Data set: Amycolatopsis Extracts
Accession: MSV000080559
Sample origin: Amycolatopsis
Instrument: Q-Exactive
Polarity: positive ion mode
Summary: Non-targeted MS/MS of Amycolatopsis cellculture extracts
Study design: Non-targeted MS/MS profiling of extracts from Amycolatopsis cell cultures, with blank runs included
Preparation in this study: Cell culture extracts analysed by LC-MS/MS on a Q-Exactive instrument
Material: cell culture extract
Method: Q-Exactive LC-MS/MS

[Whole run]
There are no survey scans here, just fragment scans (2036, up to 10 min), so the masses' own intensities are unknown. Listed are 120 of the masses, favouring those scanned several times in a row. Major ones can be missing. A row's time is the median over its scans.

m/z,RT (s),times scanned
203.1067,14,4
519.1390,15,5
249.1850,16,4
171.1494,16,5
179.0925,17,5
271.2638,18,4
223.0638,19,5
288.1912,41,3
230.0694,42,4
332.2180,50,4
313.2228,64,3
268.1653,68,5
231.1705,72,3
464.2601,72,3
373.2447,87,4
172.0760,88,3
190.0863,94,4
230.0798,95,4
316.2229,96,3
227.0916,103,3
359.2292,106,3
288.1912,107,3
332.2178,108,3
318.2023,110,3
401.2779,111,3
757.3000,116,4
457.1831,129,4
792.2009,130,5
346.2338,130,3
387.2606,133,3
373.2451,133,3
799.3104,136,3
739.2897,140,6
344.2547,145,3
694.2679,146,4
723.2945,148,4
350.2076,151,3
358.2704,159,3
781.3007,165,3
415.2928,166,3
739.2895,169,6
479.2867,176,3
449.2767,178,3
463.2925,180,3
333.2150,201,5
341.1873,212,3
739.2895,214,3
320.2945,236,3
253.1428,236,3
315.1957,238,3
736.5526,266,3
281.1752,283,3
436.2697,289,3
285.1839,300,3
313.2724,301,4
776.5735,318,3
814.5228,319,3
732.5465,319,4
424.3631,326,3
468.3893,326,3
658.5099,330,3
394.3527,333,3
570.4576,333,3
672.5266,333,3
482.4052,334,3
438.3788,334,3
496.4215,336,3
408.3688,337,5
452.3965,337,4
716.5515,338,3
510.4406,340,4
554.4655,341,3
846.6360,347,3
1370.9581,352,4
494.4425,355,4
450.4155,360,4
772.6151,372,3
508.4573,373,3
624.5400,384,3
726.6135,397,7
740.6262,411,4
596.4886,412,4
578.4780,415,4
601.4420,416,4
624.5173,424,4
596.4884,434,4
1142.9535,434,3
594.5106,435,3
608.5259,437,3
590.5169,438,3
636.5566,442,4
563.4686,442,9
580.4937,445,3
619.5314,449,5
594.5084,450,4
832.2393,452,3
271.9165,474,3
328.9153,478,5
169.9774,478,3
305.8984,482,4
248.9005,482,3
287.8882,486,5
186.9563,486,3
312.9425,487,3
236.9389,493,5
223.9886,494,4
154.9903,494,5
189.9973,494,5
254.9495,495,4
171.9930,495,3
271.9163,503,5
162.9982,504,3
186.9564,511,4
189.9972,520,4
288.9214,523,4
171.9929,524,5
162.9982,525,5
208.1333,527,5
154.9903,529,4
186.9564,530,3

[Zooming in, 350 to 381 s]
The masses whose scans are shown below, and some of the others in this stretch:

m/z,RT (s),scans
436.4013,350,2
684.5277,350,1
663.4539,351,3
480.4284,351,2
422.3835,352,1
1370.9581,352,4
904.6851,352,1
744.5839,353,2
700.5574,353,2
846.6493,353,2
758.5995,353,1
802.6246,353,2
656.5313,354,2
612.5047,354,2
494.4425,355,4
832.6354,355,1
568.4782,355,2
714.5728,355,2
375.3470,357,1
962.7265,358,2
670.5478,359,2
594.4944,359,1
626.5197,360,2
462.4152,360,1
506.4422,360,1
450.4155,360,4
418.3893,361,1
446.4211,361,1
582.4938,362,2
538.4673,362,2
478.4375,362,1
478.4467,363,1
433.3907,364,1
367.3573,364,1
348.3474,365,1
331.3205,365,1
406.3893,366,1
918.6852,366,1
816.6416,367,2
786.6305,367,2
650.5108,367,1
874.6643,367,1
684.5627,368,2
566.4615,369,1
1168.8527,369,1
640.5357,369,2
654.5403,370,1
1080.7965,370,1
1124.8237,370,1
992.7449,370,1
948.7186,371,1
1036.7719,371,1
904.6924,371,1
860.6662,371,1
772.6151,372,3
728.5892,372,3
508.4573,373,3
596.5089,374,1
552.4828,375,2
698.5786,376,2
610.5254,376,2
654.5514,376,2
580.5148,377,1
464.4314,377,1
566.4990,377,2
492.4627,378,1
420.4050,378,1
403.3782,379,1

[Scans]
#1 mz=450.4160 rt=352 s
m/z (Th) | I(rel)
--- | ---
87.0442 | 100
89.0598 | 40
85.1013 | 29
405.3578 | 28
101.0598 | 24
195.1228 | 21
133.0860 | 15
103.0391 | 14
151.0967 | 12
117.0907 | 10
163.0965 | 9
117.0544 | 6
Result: Likely formula C25H52O5 ([M+NH4]+, ion C25H56NO5+). This scan alone may not settle the call.
Peak formulas, by exact mass:
m/z 85.1013 C6H13+
m/z 87.0442 C4H7O2+
m/z 101.0598 C5H9O2+
m/z 103.0391 C4H7O3+
m/z 117.0544 C5H9O3+
m/z 117.0907 C6H13O2+
m/z 151.0967 C6H15O4+
m/z 163.0965 C7H15O4+
m/z 195.1228 C8H19O5+
m/z 405.3578 C23H49O5+ (C2H7N lost)
Ranked candidates for C25H52O5 [M+NH4]+:
CCCCCCCCCCCCCOCC(C)OCC(C)OCC(C)OCC(C)O (in silico): 14%
none of these: 86%

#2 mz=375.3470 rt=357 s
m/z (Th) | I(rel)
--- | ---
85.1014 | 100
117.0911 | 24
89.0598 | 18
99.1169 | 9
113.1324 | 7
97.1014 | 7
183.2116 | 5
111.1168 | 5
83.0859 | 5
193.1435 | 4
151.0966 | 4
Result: Likely formula C22H46O4 ([M+H]+, ion C22H47O4+).
Peak formulas, by exact mass:
m/z 83.0859 C6H11+
m/z 85.1014 C6H13+
m/z 97.1014 C7H13+
m/z 99.1169 C7H15+
m/z 111.1168 C8H15+
m/z 113.1324 C8H17+
m/z 117.0911 C6H13O2+
m/z 151.0966 C6H15O4+
m/z 183.2116 C13H27+ (C9H20O4 lost)
m/z 193.1435 C9H21O4+ (C13H26 lost)
Ranked candidates for C22H46O4 [M+H]+:
2-[2-(2-hexadecoxyethoxy)ethoxy]ethanol, CCCCCCCCCCCCCCCCOCCOCCOCCO: 8%
CCCCCCCCCCCCCOCC(C)OCC(C)OCC(C)O (in silico): 5%
none of these: 87%

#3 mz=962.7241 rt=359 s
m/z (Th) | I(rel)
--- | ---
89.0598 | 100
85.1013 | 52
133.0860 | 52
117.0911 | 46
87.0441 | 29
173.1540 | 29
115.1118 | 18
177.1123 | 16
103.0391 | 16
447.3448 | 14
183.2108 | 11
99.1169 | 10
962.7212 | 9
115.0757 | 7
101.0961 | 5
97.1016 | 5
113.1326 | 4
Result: By mass alone: 173.1540 C10H21O2+, 133.0860 C6H13O3+, 117.0911 C6H13O2+, 115.0757 C6H11O2+, 103.0391 C4H7O3+, 99.1169 C7H15+, 97.1016 C7H13+, 89.0598 C4H9O2+, 87.0441 C4H7O2+, 85.1013 C6H13+. Commonly read as 133.0860 (polyethylene glycol unit), 89.0598 (polyethylene glycol unit), though other structures fit.

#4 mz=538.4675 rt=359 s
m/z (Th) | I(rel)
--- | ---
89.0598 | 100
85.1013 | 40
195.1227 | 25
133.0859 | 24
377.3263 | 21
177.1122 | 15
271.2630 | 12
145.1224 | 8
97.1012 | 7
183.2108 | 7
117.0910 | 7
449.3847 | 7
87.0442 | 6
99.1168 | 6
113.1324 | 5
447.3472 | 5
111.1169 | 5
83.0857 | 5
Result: Likely formula C29H60O7 ([M+NH4]+, ion C29H64NO7+).
Peak formulas, by exact mass:
m/z 83.0857 C6H11+
m/z 85.1013 C6H13+
m/z 87.0442 C4H7O2+
m/z 97.1012 C7H13+
m/z 99.1168 C7H15+
m/z 111.1169 C8H15+
m/z 113.1324 C8H17+
m/z 117.0910 C6H13O2+
m/z 145.1224 C8H17O2+
m/z 183.2108 C13H27+
m/z 195.1227 C8H19O5+
m/z 271.2630 C17H35O2+
m/z 377.3263 C21H45O5+ (C8H19NO2 lost)
m/z 449.3847 C25H53O6+ (C4H11NO lost)

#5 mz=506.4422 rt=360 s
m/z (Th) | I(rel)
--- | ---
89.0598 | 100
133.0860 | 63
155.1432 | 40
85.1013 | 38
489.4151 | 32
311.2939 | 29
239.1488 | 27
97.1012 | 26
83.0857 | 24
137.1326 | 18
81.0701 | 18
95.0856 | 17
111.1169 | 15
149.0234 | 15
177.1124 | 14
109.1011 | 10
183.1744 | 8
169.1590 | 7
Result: Likely formula C28H56O6 ([M+NH4]+, ion C28H60NO6+).
Peak formulas, by exact mass:
m/z 81.0701 C6H9+
m/z 83.0857 C6H11+
m/z 85.1013 C6H13+
m/z 95.0856 C7H11+
m/z 97.1012 C7H13+
m/z 109.1011 C8H13+
m/z 111.1169 C8H15+
m/z 137.1326 C10H17+
m/z 155.1432 C10H19O+
m/z 169.1590 C11H21O+
m/z 183.1744 C12H23O+
m/z 239.1488 C10H23O6+
m/z 489.4151 C28H57O6+ (NH3 lost)
Ranked candidates for C28H56O6 [M+NH4]+:
CCCCCCCCC=CCCCCCCCCOCCOCCOCCOCCOCCO: 49%
none of these: 51%

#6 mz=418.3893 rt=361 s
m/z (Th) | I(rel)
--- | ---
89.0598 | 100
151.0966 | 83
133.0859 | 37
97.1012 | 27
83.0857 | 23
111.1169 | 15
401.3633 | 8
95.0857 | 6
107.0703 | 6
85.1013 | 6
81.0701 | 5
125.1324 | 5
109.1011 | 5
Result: Likely formula C24H48O4 ([M+NH4]+, ion C24H52NO4+). Likely class: Organooxygen compounds.
Peak formulas, by exact mass:
m/z 81.0701 C6H9+
m/z 83.0857 C6H11+
m/z 85.1013 C6H13+
m/z 95.0857 C7H11+
m/z 97.1012 C7H13+
m/z 107.0703 C4H11O3+
m/z 109.1011 C8H13+
m/z 111.1169 C8H15+
m/z 125.1324 C9H17+
m/z 151.0966 C6H15O4+
m/z 401.3633 C24H49O4+ (NH3 lost)
Ranked candidates for C24H48O4 [M+NH4]+:
2-[2-[2-[(Z)-octadec-9-enoxy]ethoxy]ethoxy]ethanol, CCCCCCCCC=CCCCCCCCCOCCOCCOCCO: 44%
none of these: 56%

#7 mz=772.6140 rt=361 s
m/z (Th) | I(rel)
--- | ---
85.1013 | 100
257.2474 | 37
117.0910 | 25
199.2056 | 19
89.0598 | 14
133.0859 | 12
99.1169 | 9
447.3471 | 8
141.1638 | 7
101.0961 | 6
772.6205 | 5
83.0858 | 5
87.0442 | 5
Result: Best ion formula, uncertain: C40H86NO12+.
Peak formulas, by exact mass:
m/z 83.0858 C6H11+
m/z 85.1013 C6H13+
m/z 87.0442 C4H7O2+
m/z 89.0598 C4H9O2+
m/z 99.1169 C7H15+
m/z 101.0961 C6H13O+
m/z 117.0910 C6H13O2+
m/z 133.0859 C6H13O3+
m/z 141.1638 C10H21+
m/z 199.2056 C13H27O+
m/z 257.2474 C16H33O2+
m/z 772.6205 C40H86NO12+ (precursor)
Ranked candidates for C40H82O12 [M+NH4]+:
CCCCCCCCCCOCC(C)OCC(C)OCC(C)OCC(C)OCC(C)OCC(C)OCC(C)OCC(C)OCCOCCOCCO (in silico): 19%
none of these: 81%

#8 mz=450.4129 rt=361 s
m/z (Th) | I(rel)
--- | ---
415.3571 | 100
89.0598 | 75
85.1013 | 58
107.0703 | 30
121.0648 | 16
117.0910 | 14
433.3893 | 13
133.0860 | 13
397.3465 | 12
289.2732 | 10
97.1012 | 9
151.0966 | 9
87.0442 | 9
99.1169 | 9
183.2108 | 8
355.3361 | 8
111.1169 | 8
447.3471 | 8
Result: Likely formula C25H52O5 ([M+NH4]+, ion C25H56NO5+).
Peak formulas, by exact mass:
m/z 85.1013 C6H13+
m/z 87.0442 C4H7O2+
m/z 97.1012 C7H13+
m/z 99.1169 C7H15+
m/z 107.0703 C4H11O3+
m/z 111.1169 C8H15+
m/z 117.0910 C6H13O2+
m/z 121.0648 C8H9O+
m/z 151.0966 C6H15O4+
m/z 183.2108 C13H27+
m/z 289.2732 C17H37O3+ (C8H19NO2 lost)
m/z 433.3893 C25H53O5+ (NH3 lost)

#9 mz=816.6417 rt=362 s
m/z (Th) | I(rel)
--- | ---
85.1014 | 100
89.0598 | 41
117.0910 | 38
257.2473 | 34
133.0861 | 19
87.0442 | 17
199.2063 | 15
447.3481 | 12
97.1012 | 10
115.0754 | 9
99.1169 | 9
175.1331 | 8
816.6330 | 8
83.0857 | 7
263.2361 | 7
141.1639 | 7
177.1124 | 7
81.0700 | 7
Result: Best ion formula, uncertain: C42H90NO13+.
Peak formulas, by exact mass:
m/z 81.0700 C6H9+
m/z 83.0857 C6H11+
m/z 85.1014 C6H13+
m/z 87.0442 C4H7O2+
m/z 89.0598 C4H9O2+
m/z 97.1012 C7H13+
m/z 99.1169 C7H15+
m/z 115.0754 C6H11O2+
m/z 117.0910 C6H13O2+
m/z 133.0861 C6H13O3+
m/z 141.1639 C10H21+
m/z 175.1331 C9H19O3+
m/z 177.1124 C8H17O4+
m/z 199.2063 C13H27O+
m/z 257.2473 C16H33O2+
m/z 263.2361 C18H31O+
m/z 447.3481 C28H47O4+
m/z 816.6330 C42H90NO13+ (precursor)
Ranked candidates for C42H86O13 [M+NH4]+:
CCCCCCCCCCOCC(C)OCC(C)OCC(C)OCC(C)OCC(C)OCC(C)OCC(C)OCC(C)OCCOCCOCCOCCO (in silico): 15%
none of these: 85%

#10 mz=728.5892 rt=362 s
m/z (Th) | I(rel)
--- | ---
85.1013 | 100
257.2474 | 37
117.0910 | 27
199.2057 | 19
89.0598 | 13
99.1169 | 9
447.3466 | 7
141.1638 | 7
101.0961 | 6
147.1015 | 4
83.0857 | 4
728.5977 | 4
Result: Best ion formula, uncertain: C38H82NO11+. This scan alone may not settle the call.
Peak formulas, by exact mass:
m/z 83.0857 C6H11+
m/z 85.1013 C6H13+
m/z 99.1169 C7H15+
m/z 101.0961 C6H13O+
m/z 117.0910 C6H13O2+
m/z 141.1638 C10H21+
m/z 147.1015 C7H15O3+
m/z 199.2057 C13H27O+
m/z 257.2474 C16H33O2+
Ranked candidates for C38H78O11 [M+NH4]+:
CCCCCCCCCCCCCOCC(C)OCC(C)OCC(C)OCC(C)OCC(C)OCCOCCOCCOCCOCCO: 8%
CCCCCCCCCCCCCCOCC(C)OCC(C)OCC(C)OCC(C)OCCOCCOCCOCCOCCOCCO: 4%
CCCCCCCCCCCCCCCCCCOCCOCCOCCOCCOCCOCCOCCOCCOCCOCCO: 3%
none of these: 85%

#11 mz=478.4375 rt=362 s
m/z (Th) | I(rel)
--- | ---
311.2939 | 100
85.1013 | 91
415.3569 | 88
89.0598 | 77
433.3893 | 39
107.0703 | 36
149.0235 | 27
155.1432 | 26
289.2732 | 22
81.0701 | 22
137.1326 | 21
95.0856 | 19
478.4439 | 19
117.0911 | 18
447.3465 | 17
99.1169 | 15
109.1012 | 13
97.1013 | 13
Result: Formula candidates: C29H56N3O2+, score 0.13. By mass alone: 155.1432 C10H19O+, 137.1326 C10H17+, 117.0911 C6H13O2+, 109.1012 C8H13+, 107.0703 C4H11O3+, 99.1169 C7H15+, 97.1013 C7H13+, 95.0856 C7H11+, 89.0598 C4H9O2+, 85.1013 C6H13+, 81.0701 C6H9+. Commonly read as 89.0598 (polyethylene glycol unit), though other structures fit.

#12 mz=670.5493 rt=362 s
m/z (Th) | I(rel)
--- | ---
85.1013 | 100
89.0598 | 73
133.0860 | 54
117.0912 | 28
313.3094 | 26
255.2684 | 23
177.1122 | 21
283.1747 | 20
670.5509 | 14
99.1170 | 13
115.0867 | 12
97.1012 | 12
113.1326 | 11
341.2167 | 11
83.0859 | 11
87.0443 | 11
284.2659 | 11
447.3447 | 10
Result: Likely formula C35H72O10 ([M+NH4]+, ion C35H76NO10+). Likely class: Organooxygen compounds.
Peak formulas, by exact mass:
m/z 83.0859 C6H11+
m/z 85.1013 C6H13+
m/z 87.0443 C4H7O2+
m/z 97.1012 C7H13+
m/z 99.1170 C7H15+
m/z 113.1326 C8H17+
m/z 117.0912 C6H13O2+
m/z 255.2684 C17H35O+
m/z 283.1747 C12H27O7+
m/z 313.3094 C20H41O2+
m/z 341.2167 C15H33O8+
m/z 670.5509 C35H76NO10+ (precursor)
Ranked candidates for C35H72O10 [M+NH4]+:
CCCCCCCCCCCCCCOCC(C)OCC(C)OCC(C)OCCOCCOCCOCCOCCOCCO: 43%
CCCCCCCCCCCCCOCC(C)OCC(C)OCC(C)OCC(C)OCCOCCOCCOCCOCCO: 5%
none of these: 52%

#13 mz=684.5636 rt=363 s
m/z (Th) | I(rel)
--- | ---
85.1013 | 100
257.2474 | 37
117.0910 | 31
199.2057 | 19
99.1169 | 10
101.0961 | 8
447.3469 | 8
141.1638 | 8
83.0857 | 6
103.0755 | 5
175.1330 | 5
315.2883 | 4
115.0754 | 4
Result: Likely formula C36H74O10 ([M+NH4]+, ion C36H78NO10+).
Peak formulas, by exact mass:
m/z 83.0857 C6H11+
m/z 85.1013 C6H13+
m/z 99.1169 C7H15+
m/z 101.0961 C6H13O+
m/z 103.0755 C5H11O2+
m/z 115.0754 C6H11O2+
m/z 117.0910 C6H13O2+
m/z 141.1638 C10H21+
m/z 175.1330 C9H19O3+
m/z 199.2057 C13H27O+
m/z 257.2474 C16H33O2+
m/z 315.2883 C19H39O3+
Ranked candidates for C36H74O10 [M+NH4]+:
CCCCCCCCCCOCC(C)OCC(C)OCC(C)OCC(C)OCC(C)OCC(C)OCC(C)OCCOCCOC (in silico): 7%
CCCCCCCCCCCCOCC(C)OCC(C)OCC(C)OCC(C)OCC(C)OCC(C)OCCOCCOCCO: 5%
none of these: 88%

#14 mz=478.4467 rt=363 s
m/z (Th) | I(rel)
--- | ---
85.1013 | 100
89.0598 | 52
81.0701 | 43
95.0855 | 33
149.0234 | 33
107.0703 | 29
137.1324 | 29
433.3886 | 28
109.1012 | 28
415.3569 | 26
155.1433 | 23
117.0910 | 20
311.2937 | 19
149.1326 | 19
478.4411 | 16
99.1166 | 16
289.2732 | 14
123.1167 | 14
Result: Neutral losses: C2H7N to 433.3886. By mass alone: 155.1433 C10H19O+, 149.1326 C11H17+, 137.1324 C10H17+, 123.1167 C9H15+, 109.1012 C8H13+, 107.0703 C4H11O3+, 99.1166 C7H15+, 95.0855 C7H11+, 89.0598 C4H9O2+, 85.1013 C6H13+, 81.0701 C6H9+. Commonly read as 89.0598 (polyethylene glycol unit), though other structures fit.

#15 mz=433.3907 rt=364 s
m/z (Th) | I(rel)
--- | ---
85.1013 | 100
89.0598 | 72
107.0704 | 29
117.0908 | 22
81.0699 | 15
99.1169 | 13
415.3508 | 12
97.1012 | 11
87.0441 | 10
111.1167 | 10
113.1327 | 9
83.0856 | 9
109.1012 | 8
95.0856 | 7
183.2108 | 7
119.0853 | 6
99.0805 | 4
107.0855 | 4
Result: Comes out with scan 1, and together they fit one molecule, C25H52O5, as [M+NH4]+ there and [M+H]+ here. The ion is then C25H53O5+.
Peak formulas, by exact mass:
m/z 81.0699 C6H9+
m/z 83.0856 C6H11+
m/z 85.1013 C6H13+
m/z 87.0441 C4H7O2+
m/z 95.0856 C7H11+
m/z 97.1012 C7H13+
m/z 99.0805 C6H11O+
m/z 99.1169 C7H15+
m/z 107.0704 C4H11O3+
m/z 107.0855 C8H11+
m/z 109.1012 C8H13+
m/z 111.1167 C8H15+
m/z 113.1327 C8H17+
m/z 117.0908 C6H13O2+
m/z 119.0853 C9H11+
m/z 183.2108 C13H27+
Ranked candidates for C25H52O5 [M+H]+:
CCCCCCCCCCCCCOCC(C)OCC(C)OCC(C)OCC(C)O (in silico): 19%
none of these: 81%

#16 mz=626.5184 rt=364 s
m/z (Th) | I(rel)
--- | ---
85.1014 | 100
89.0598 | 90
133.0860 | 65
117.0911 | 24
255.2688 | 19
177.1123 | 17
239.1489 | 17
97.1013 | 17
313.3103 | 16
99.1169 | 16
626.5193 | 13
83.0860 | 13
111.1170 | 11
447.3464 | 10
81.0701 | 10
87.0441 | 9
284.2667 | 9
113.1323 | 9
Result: Likely formula C33H68O9 ([M+NH4]+, ion C33H72NO9+). This scan alone may not settle the call.
Peak formulas, by exact mass:
m/z 81.0701 C6H9+
m/z 83.0860 C6H11+
m/z 85.1014 C6H13+
m/z 87.0441 C4H7O2+
m/z 97.1013 C7H13+
m/z 99.1169 C7H15+
m/z 111.1170 C8H15+
m/z 113.1323 C8H17+
m/z 117.0911 C6H13O2+
m/z 239.1489 C10H23O6+
m/z 255.2688 C17H35O+
m/z 313.3103 C20H41O2+
m/z 626.5193 C33H72NO9+ (precursor)

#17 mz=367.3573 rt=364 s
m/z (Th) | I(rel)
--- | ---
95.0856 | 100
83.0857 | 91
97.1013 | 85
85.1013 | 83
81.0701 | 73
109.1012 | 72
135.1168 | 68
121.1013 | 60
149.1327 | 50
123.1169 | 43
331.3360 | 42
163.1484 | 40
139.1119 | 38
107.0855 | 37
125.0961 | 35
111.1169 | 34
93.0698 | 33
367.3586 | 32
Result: A weak lead: FA 24:1, C24H46O2, [M+H]+.
Peak formulas, by exact mass:
m/z 81.0701 C6H9+
m/z 83.0857 C6H11+
m/z 85.1013 C6H13+
m/z 93.0698 C7H9+
m/z 95.0856 C7H11+
m/z 97.1013 C7H13+
m/z 107.0855 C8H11+
m/z 109.1012 C8H13+
m/z 111.1169 C8H15+
m/z 121.1013 C9H13+
m/z 123.1169 C9H15+
m/z 125.0961 C8H13O+
m/z 135.1168 C10H15+
m/z 139.1119 C9H15O+
m/z 149.1327 C11H17+
m/z 163.1484 C12H19+
m/z 331.3360 C24H43+ (2 H2O lost)
m/z 367.3586 C24H47O2+ (precursor)

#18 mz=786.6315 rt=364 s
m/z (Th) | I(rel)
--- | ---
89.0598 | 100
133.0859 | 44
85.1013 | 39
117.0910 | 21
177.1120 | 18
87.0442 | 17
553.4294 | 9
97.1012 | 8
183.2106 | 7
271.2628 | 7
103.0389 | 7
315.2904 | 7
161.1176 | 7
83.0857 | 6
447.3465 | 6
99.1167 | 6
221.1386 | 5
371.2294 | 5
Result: Tentatively CCCCCCCCCCCCCCOCC(C)OCC(C)OCC(C)OCC(C)OCC(C)OCCOCCOCCOCCOCCOCCO or a related isomer (C41H84O12, [M+NH4]+).
Peak formulas, by exact mass:
m/z 83.0857 C6H11+
m/z 85.1013 C6H13+
m/z 87.0442 C4H7O2+
m/z 97.1012 C7H13+
m/z 99.1167 C7H15+
m/z 103.0389 C4H7O3+
m/z 117.0910 C6H13O2+
m/z 161.1176 C8H17O3+
m/z 183.2106 C13H27+
m/z 271.2628 C17H35O2+
m/z 315.2904 C19H39O3+
m/z 371.2294 C16H35O9+
m/z 553.4294 C29H61O9+
Ranked candidates for C41H84O12 [M+NH4]+:
CCCCCCCCCCCCCCOCC(C)OCC(C)OCC(C)OCC(C)OCC(C)OCCOCCOCCOCCOCCOCCO: 12%
none of these: 88%

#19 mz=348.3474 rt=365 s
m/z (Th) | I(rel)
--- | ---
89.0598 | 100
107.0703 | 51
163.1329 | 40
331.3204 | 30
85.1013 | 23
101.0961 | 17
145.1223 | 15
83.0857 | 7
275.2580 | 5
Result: Likely formula C20H42O3 ([M+NH4]+, ion C20H46NO3+).
Peak formulas, by exact mass:
m/z 83.0857 C6H11+
m/z 85.1013 C6H13+
m/z 101.0961 C6H13O+
m/z 107.0703 C4H11O3+
m/z 145.1223 C8H17O2+
m/z 163.1329 C8H19O3+ (C12H27N lost)
m/z 275.2580 C16H35O3+ (C4H11N lost)
m/z 331.3204 C20H43O3+ (NH3 lost)
Ranked candidates for C20H42O3 [M+NH4]+:
1-[2-(2-butoxyethoxy)ethoxy]dodecane, CCCCCCCCCCCCOCCOCCOCCCC: 44%
none of these: 56%

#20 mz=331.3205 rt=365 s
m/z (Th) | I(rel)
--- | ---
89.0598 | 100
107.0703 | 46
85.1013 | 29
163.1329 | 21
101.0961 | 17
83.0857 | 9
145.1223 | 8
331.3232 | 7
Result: Appears at about the same time as scan 19, and together they fit one molecule, C20H42O3, as [M+NH4]+ there and [M+H]+ here. That would make the ion C20H43O3+.
Peak formulas, by exact mass:
m/z 83.0857 C6H11+
m/z 85.1013 C6H13+
m/z 101.0961 C6H13O+
m/z 107.0703 C4H11O3+
m/z 145.1223 C8H17O2+ (C12H26O lost)
m/z 163.1329 C8H19O3+ (C12H24 lost)
m/z 331.3232 C20H43O3+ (precursor)

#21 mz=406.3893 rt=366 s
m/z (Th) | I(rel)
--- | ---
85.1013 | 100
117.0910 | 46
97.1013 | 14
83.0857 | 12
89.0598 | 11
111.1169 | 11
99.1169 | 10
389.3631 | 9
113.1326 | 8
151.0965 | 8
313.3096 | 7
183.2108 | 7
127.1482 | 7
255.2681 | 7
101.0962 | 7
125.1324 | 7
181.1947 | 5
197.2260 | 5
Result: Likely formula C23H48O4 ([M+NH4]+, ion C23H52NO4+).
Peak formulas, by exact mass:
m/z 83.0857 C6H11+
m/z 85.1013 C6H13+
m/z 97.1013 C7H13+
m/z 99.1169 C7H15+
m/z 101.0962 C6H13O+
m/z 111.1169 C8H15+
m/z 113.1326 C8H17+
m/z 117.0910 C6H13O2+
m/z 125.1324 C9H17+
m/z 127.1482 C9H19+
m/z 151.0965 C6H15O4+
m/z 181.1947 C13H25+
m/z 183.2108 C13H27+
m/z 197.2260 C14H29+
m/z 313.3096 C20H41O2+
m/z 389.3631 C23H49O4+ (NH3 lost)
Ranked candidates for C23H48O4 [M+NH4]+:
CCCCCCCCCCCCCCOCC(C)OCC(C)OCC(C)O: 23%
2-[2-(2-tetradecoxypropoxy)propoxy]propan-1-ol, CCCCCCCCCCCCCCOC(C)COC(C)COC(C)CO: 3%
none of these: 74%

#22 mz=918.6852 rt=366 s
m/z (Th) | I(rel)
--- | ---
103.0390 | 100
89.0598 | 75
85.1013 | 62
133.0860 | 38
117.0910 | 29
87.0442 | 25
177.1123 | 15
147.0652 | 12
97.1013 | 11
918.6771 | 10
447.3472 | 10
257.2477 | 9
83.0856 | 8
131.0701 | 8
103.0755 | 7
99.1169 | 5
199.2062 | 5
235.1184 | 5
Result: By mass alone: 103.0755 C5H11O2+, 103.0390 C4H7O3+, 99.1169 C7H15+, 97.1013 C7H13+, 89.0598 C4H9O2+, 87.0442 C4H7O2+, 85.1013 C6H13+, 83.0856 C6H11+. Commonly read as 89.0598 (polyethylene glycol unit), though other structures fit.

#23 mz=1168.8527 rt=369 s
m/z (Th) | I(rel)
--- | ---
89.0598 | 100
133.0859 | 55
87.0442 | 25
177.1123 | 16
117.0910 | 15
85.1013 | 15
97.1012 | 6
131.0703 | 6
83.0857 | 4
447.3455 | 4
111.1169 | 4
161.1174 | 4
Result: Tentatively CCCCCCCCCCCCCCCCCCOCCOCCOCCOCCOCCOCCOCCOCCOCCOCCOCCOCCOCCOCCOCCOCCOCCOCCOCCOCCO or a related isomer (C58H118O21, [M+NH4]+).
Peak formulas, by exact mass:
m/z 83.0857 C6H11+
m/z 85.1013 C6H13+
m/z 87.0442 C4H7O2+
m/z 89.0598 C4H9O2+
m/z 97.1012 C7H13+
m/z 111.1169 C8H15+
m/z 117.0910 C6H13O2+
m/z 131.0703 C6H11O3+
m/z 133.0859 C6H13O3+
m/z 161.1174 C8H17O3+
m/z 177.1123 C8H17O4+
m/z 447.3455 C28H47O4+

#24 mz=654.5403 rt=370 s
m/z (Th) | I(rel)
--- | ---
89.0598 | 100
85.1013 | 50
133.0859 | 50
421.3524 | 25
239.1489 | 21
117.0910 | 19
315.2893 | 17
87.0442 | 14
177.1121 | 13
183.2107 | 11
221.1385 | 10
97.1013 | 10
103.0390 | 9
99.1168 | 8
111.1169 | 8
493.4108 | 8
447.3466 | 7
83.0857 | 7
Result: By mass alone: 111.1169 C8H15+, 103.0390 C4H7O3+, 99.1168 C7H15+, 97.1013 C7H13+, 89.0598 C4H9O2+, 87.0442 C4H7O2+, 85.1013 C6H13+, 83.0857 C6H11+. Commonly read as 89.0598 (polyethylene glycol unit), though other structures fit.

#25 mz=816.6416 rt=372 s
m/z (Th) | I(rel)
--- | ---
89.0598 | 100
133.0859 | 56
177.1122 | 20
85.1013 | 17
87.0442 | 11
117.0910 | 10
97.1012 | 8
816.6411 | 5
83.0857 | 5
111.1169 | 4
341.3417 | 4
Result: Likely formula C42H86O13 ([M+NH4]+, ion C42H90NO13+).
Peak formulas, by exact mass:
m/z 83.0857 C6H11+
m/z 85.1013 C6H13+
m/z 87.0442 C4H7O2+
m/z 89.0598 C4H9O2+
m/z 97.1012 C7H13+
m/z 111.1169 C8H15+
m/z 117.0910 C6H13O2+
m/z 133.0859 C6H13O3+
m/z 177.1122 C8H17O4+
m/z 341.3417 C22H45O2+
m/z 816.6411 C42H90NO13+ (precursor)

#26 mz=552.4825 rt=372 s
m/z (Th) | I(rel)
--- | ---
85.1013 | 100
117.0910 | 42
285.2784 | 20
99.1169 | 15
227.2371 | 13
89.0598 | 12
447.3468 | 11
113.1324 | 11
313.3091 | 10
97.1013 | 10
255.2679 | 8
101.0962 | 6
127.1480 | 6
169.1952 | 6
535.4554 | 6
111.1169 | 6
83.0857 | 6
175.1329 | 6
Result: Likely formula C30H62O7 ([M+NH4]+, ion C30H66NO7+).
Peak formulas, by exact mass:
m/z 83.0857 C6H11+
m/z 85.1013 C6H13+
m/z 97.1013 C7H13+
m/z 99.1169 C7H15+
m/z 101.0962 C6H13O+
m/z 111.1169 C8H15+
m/z 113.1324 C8H17+
m/z 117.0910 C6H13O2+
m/z 127.1480 C9H19+
m/z 169.1952 C12H25+
m/z 175.1329 C9H19O3+
m/z 227.2371 C15H31O+
m/z 255.2679 C17H35O+
m/z 285.2784 C18H37O2+
m/z 535.4554 C30H63O7+ (NH3 lost)
Ranked candidates for C30H62O7 [M+NH4]+:
CCCCCCCCCCCCOCC(C)OCC(C)OCC(C)OCC(C)OCC(C)OCC(C)O: 10%
none of these: 90%

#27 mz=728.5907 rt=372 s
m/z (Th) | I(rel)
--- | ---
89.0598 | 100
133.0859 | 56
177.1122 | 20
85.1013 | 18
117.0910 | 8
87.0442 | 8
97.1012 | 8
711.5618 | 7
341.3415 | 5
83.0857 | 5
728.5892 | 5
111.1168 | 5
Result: Tentatively CCCCCCCCCCCCCCCCCCOCCOCCOCCOCCOCCOCCOCCOCCOCCOCCO or a related isomer (C38H78O11, [M+NH4]+). Likely class: Organooxygen compounds.
Peak formulas, by exact mass:
m/z 83.0857 C6H11+
m/z 85.1013 C6H13+
m/z 87.0442 C4H7O2+
m/z 97.1012 C7H13+
m/z 111.1168 C8H15+
m/z 117.0910 C6H13O2+
m/z 341.3415 C22H45O2+
m/z 711.5618 C38H79O11+ (NH3 lost)
m/z 728.5892 C38H82NO11+ (precursor)

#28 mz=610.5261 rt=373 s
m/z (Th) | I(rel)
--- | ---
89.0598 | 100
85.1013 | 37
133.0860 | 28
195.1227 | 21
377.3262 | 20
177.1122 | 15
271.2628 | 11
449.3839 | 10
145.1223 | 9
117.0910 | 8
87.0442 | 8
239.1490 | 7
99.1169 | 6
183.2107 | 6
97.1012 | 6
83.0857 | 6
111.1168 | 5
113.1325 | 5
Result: Tentatively CCCCCCCCCCCCOCCOCCOCCOCCOCCOCCOCCOCCCCCCC or a related isomer (C33H68O8, [M+NH4]+).
Peak formulas, by exact mass:
m/z 83.0857 C6H11+
m/z 85.1013 C6H13+
m/z 87.0442 C4H7O2+
m/z 97.1012 C7H13+
m/z 99.1169 C7H15+
m/z 111.1168 C8H15+
m/z 113.1325 C8H17+
m/z 117.0910 C6H13O2+
m/z 145.1223 C8H17O2+
m/z 183.2107 C13H27+
m/z 195.1227 C8H19O5+
m/z 239.1490 C10H23O6+
m/z 271.2628 C17H35O2+
m/z 377.3262 C21H45O5+
m/z 449.3839 C25H53O6+ (C8H19NO2 lost)

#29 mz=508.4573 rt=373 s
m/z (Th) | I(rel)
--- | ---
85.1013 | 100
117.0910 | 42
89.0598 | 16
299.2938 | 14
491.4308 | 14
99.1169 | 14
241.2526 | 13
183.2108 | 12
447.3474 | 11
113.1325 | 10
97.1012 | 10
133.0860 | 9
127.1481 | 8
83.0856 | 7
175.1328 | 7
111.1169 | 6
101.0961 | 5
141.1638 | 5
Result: Likely formula C28H58O6 ([M+NH4]+, ion C28H62NO6+). Likely class: Organooxygen compounds.
Peak formulas, by exact mass:
m/z 83.0856 C6H11+
m/z 85.1013 C6H13+
m/z 97.1012 C7H13+
m/z 99.1169 C7H15+
m/z 101.0961 C6H13O+
m/z 111.1169 C8H15+
m/z 113.1325 C8H17+
m/z 117.0910 C6H13O2+
m/z 127.1481 C9H19+
m/z 141.1638 C10H21+
m/z 175.1328 C9H19O3+
m/z 183.2108 C13H27+
m/z 241.2526 C16H33O+
m/z 491.4308 C28H59O6+ (NH3 lost)
Ranked candidates for C28H58O6 [M+NH4]+:
CCCCCCCCCCCCCOCC(C)OCC(C)OCC(C)OCC(C)OCC(C)O (in silico): 17%
none of these: 83%

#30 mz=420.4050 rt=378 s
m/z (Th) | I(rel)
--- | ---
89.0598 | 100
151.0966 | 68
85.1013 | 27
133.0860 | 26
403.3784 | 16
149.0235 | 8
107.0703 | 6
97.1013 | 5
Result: Tentatively 2-[2-(2-octadecoxyethoxy)ethoxy]ethanol, CCCCCCCCCCCCCCCCCCOCCOCCOCCO or a related isomer (C24H50O4, [M+NH4]+). Likely class: Organooxygen compounds.
Peak formulas, by exact mass:
m/z 85.1013 C6H13+
m/z 97.1013 C7H13+
m/z 107.0703 C4H11O3+
m/z 151.0966 C6H15O4+
m/z 403.3784 C24H51O4+ (NH3 lost)

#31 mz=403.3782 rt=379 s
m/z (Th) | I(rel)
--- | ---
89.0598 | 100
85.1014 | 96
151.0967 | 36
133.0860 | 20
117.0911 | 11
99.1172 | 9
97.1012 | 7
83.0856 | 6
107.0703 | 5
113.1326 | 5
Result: Comes out with scan 30, and together they fit one molecule, C24H50O4, as [M+NH4]+ there and [M+H]+ here. The ion is then C24H51O4+.
Peak formulas, by exact mass:
m/z 83.0856 C6H11+
m/z 85.1014 C6H13+
m/z 97.1012 C7H13+
m/z 99.1172 C7H15+
m/z 107.0703 C4H11O3+
m/z 113.1326 C8H17+
m/z 117.0911 C6H13O2+
m/z 151.0967 C6H15O4+

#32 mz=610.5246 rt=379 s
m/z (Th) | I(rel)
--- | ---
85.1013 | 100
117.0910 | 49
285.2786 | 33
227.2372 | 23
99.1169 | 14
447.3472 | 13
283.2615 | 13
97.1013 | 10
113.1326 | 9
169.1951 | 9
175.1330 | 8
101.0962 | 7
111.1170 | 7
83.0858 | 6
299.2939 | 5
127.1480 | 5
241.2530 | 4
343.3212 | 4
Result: Likely formula C33H68O8 ([M+NH4]+, ion C33H72NO8+). Likely class: Organooxygen compounds.
Peak formulas, by exact mass:
m/z 83.0858 C6H11+
m/z 85.1013 C6H13+
m/z 97.1013 C7H13+
m/z 99.1169 C7H15+
m/z 101.0962 C6H13O+
m/z 111.1170 C8H15+
m/z 113.1326 C8H17+
m/z 117.0910 C6H13O2+
m/z 127.1480 C9H19+
m/z 169.1951 C12H25+
m/z 175.1330 C9H19O3+
m/z 227.2372 C15H31O+
m/z 241.2530 C16H33O+
m/z 285.2786 C18H37O2+
m/z 299.2939 C19H39O2+
Ranked candidates for C33H68O8 [M+NH4]+:
CCCCCCCCCCCCOCC(C)OCC(C)OCC(C)OCC(C)OCC(C)OCC(C)OCC(C)O (in silico): 20%
none of these: 80%

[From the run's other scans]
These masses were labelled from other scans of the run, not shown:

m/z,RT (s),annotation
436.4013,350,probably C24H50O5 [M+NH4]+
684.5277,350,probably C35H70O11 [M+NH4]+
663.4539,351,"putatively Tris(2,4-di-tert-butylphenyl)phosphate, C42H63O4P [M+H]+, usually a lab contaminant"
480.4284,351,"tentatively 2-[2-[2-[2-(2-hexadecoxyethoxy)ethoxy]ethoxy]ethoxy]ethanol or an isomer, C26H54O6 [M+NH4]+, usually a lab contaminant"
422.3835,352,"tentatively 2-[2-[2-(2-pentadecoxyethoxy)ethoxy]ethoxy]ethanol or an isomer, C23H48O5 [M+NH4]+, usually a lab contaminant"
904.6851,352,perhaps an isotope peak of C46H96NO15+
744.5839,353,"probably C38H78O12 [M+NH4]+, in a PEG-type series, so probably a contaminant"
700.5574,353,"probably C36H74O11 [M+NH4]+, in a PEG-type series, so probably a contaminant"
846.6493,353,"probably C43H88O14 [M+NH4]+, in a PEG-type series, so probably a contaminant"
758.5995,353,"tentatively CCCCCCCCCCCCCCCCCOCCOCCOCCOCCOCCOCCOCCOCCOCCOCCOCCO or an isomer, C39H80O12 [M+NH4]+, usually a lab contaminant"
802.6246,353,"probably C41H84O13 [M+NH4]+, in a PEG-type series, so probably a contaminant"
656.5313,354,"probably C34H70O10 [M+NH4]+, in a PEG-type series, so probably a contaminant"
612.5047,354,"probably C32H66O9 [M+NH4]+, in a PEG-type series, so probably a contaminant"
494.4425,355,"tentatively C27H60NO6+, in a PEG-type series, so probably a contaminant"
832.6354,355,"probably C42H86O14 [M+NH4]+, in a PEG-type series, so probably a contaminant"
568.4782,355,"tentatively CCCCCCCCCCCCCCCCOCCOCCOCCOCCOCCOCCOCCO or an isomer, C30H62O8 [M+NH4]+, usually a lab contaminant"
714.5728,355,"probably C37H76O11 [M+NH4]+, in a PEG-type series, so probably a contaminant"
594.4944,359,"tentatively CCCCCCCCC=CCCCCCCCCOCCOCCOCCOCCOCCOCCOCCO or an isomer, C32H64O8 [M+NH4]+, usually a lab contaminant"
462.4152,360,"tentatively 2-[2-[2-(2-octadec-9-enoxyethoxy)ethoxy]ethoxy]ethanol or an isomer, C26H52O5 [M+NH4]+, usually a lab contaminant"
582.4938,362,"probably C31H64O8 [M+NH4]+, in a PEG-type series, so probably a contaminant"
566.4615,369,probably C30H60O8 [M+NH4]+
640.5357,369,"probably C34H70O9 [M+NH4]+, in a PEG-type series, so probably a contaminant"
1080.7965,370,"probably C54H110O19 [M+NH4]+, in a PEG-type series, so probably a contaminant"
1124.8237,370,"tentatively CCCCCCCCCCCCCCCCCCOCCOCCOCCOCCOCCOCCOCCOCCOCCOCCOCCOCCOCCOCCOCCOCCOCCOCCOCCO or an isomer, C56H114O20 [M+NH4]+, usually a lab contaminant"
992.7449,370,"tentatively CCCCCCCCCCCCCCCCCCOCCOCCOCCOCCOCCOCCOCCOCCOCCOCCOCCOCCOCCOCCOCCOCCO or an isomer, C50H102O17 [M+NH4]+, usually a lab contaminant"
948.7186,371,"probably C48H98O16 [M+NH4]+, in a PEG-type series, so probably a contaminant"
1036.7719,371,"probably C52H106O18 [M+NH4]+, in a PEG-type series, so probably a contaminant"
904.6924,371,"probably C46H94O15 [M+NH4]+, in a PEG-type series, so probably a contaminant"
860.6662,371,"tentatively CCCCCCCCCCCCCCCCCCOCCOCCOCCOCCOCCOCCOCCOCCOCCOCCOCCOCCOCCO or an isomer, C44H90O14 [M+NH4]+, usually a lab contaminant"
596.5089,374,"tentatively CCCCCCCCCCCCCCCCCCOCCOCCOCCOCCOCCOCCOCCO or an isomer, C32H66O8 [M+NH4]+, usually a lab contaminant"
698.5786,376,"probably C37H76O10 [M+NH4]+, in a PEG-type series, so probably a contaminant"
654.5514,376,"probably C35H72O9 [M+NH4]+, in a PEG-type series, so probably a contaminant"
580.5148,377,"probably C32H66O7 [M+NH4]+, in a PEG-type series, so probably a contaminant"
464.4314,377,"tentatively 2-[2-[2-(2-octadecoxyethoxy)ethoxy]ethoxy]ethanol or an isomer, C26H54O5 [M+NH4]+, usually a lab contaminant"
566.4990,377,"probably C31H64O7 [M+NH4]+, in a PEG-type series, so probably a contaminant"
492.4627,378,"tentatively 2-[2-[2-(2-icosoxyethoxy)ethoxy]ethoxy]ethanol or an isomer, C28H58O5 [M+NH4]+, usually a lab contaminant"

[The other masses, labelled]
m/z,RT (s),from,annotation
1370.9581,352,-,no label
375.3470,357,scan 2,probably C22H46O4 [M+H]+
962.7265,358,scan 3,no label
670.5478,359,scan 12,"probably C35H72O10 [M+NH4]+, in a PEG-type series, so probably a contaminant"
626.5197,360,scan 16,"probably C33H68O9 [M+NH4]+, in a PEG-type series, so probably a contaminant"
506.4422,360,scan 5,"probably C28H56O6 [M+NH4]+, in a PEG-type series, so probably a contaminant"
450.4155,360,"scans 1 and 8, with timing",probably [M+NH4]+ of the molecule that gives 433.3907 (C25H52O5)
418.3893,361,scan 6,"probably C24H48O4 [M+NH4]+, in a PEG-type series, so probably a contaminant"
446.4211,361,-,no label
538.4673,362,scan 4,"probably C29H60O7 [M+NH4]+, in a PEG-type series, so probably a contaminant"
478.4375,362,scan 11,no label
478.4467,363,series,"likely an ethoxylated polymer, one of a series 44.026 Da apart in neutral mass"
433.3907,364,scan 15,probably C25H52O5 [M+H]+
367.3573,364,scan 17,"tentatively FA 24:1, C24H46O2 [M+H]+"
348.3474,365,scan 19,probably C20H42O3 [M+NH4]+
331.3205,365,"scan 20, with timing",probably [M+H]+ of the molecule that gives 348.3474 (C20H42O3)
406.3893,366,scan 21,"probably C23H48O4 [M+NH4]+, in a PEG-type series, so probably a contaminant"
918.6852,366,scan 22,no label
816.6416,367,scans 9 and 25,"probably C42H86O13 [M+NH4]+, in a PEG-type series, so probably a contaminant"
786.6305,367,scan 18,"tentatively CCCCCCCCCCCCCCOCC(C)OCC(C)OCC(C)OCC(C)OCC(C)OCCOCCOCCOCCOCCOCCO or an isomer, C41H84O12 [M+NH4]+, usually a lab contaminant"
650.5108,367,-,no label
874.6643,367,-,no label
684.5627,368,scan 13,"probably C36H74O10 [M+NH4]+, in a PEG-type series, so probably a contaminant"
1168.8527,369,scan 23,"tentatively CCCCCCCCCCCCCCCCCCOCCOCCOCCOCCOCCOCCOCCOCCOCCOCCOCCOCCOCCOCCOCCOCCOCCOCCOCCOCCO or an isomer, C58H118O21 [M+NH4]+, usually a lab contaminant"
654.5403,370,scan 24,no label
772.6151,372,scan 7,"tentatively C40H86NO12+, in a PEG-type series, so probably a contaminant"
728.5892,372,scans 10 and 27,"tentatively CCCCCCCCCCCCCCCCCCOCCOCCOCCOCCOCCOCCOCCOCCOCCOCCO or an isomer, C38H78O11 [M+NH4]+, usually a lab contaminant"
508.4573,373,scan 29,"probably C28H58O6 [M+NH4]+, in a PEG-type series, so probably a contaminant"
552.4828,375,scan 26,"probably C30H62O7 [M+NH4]+, in a PEG-type series, so probably a contaminant"
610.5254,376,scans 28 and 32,"tentatively CCCCCCCCCCCCOCCOCCOCCOCCOCCOCCOCCOCCCCCCC or an isomer, C33H68O8 [M+NH4]+, usually a lab contaminant"
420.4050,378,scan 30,"tentatively 2-[2-(2-octadecoxyethoxy)ethoxy]ethanol or an isomer, C24H50O4 [M+NH4]+, usually a lab contaminant"
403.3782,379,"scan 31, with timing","probably [M+H]+ of the molecule that gives 420.4050 (tentatively 2-[2-(2-octadecoxyethoxy)ethoxy]ethanol or an isomer), usually a lab contaminant"

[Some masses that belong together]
- At 364 s, 2 masses probably come from one molecule, C25H52O5: 433.3907 [M+H]+ and 450.4155 [M+NH4]+.
- At 365 s, 2 masses probably come from one molecule, C20H42O3: 348.3474 [M+NH4]+ and 331.3205 [M+H]+.
- At 378 s, 2 masses probably come from one molecule, tentatively 2-[2-(2-octadecoxyethoxy)ethoxy]ethanol or an isomer (C24H50O4), usually a lab contaminant: 420.4050 [M+NH4]+ and 403.3782 [M+H]+.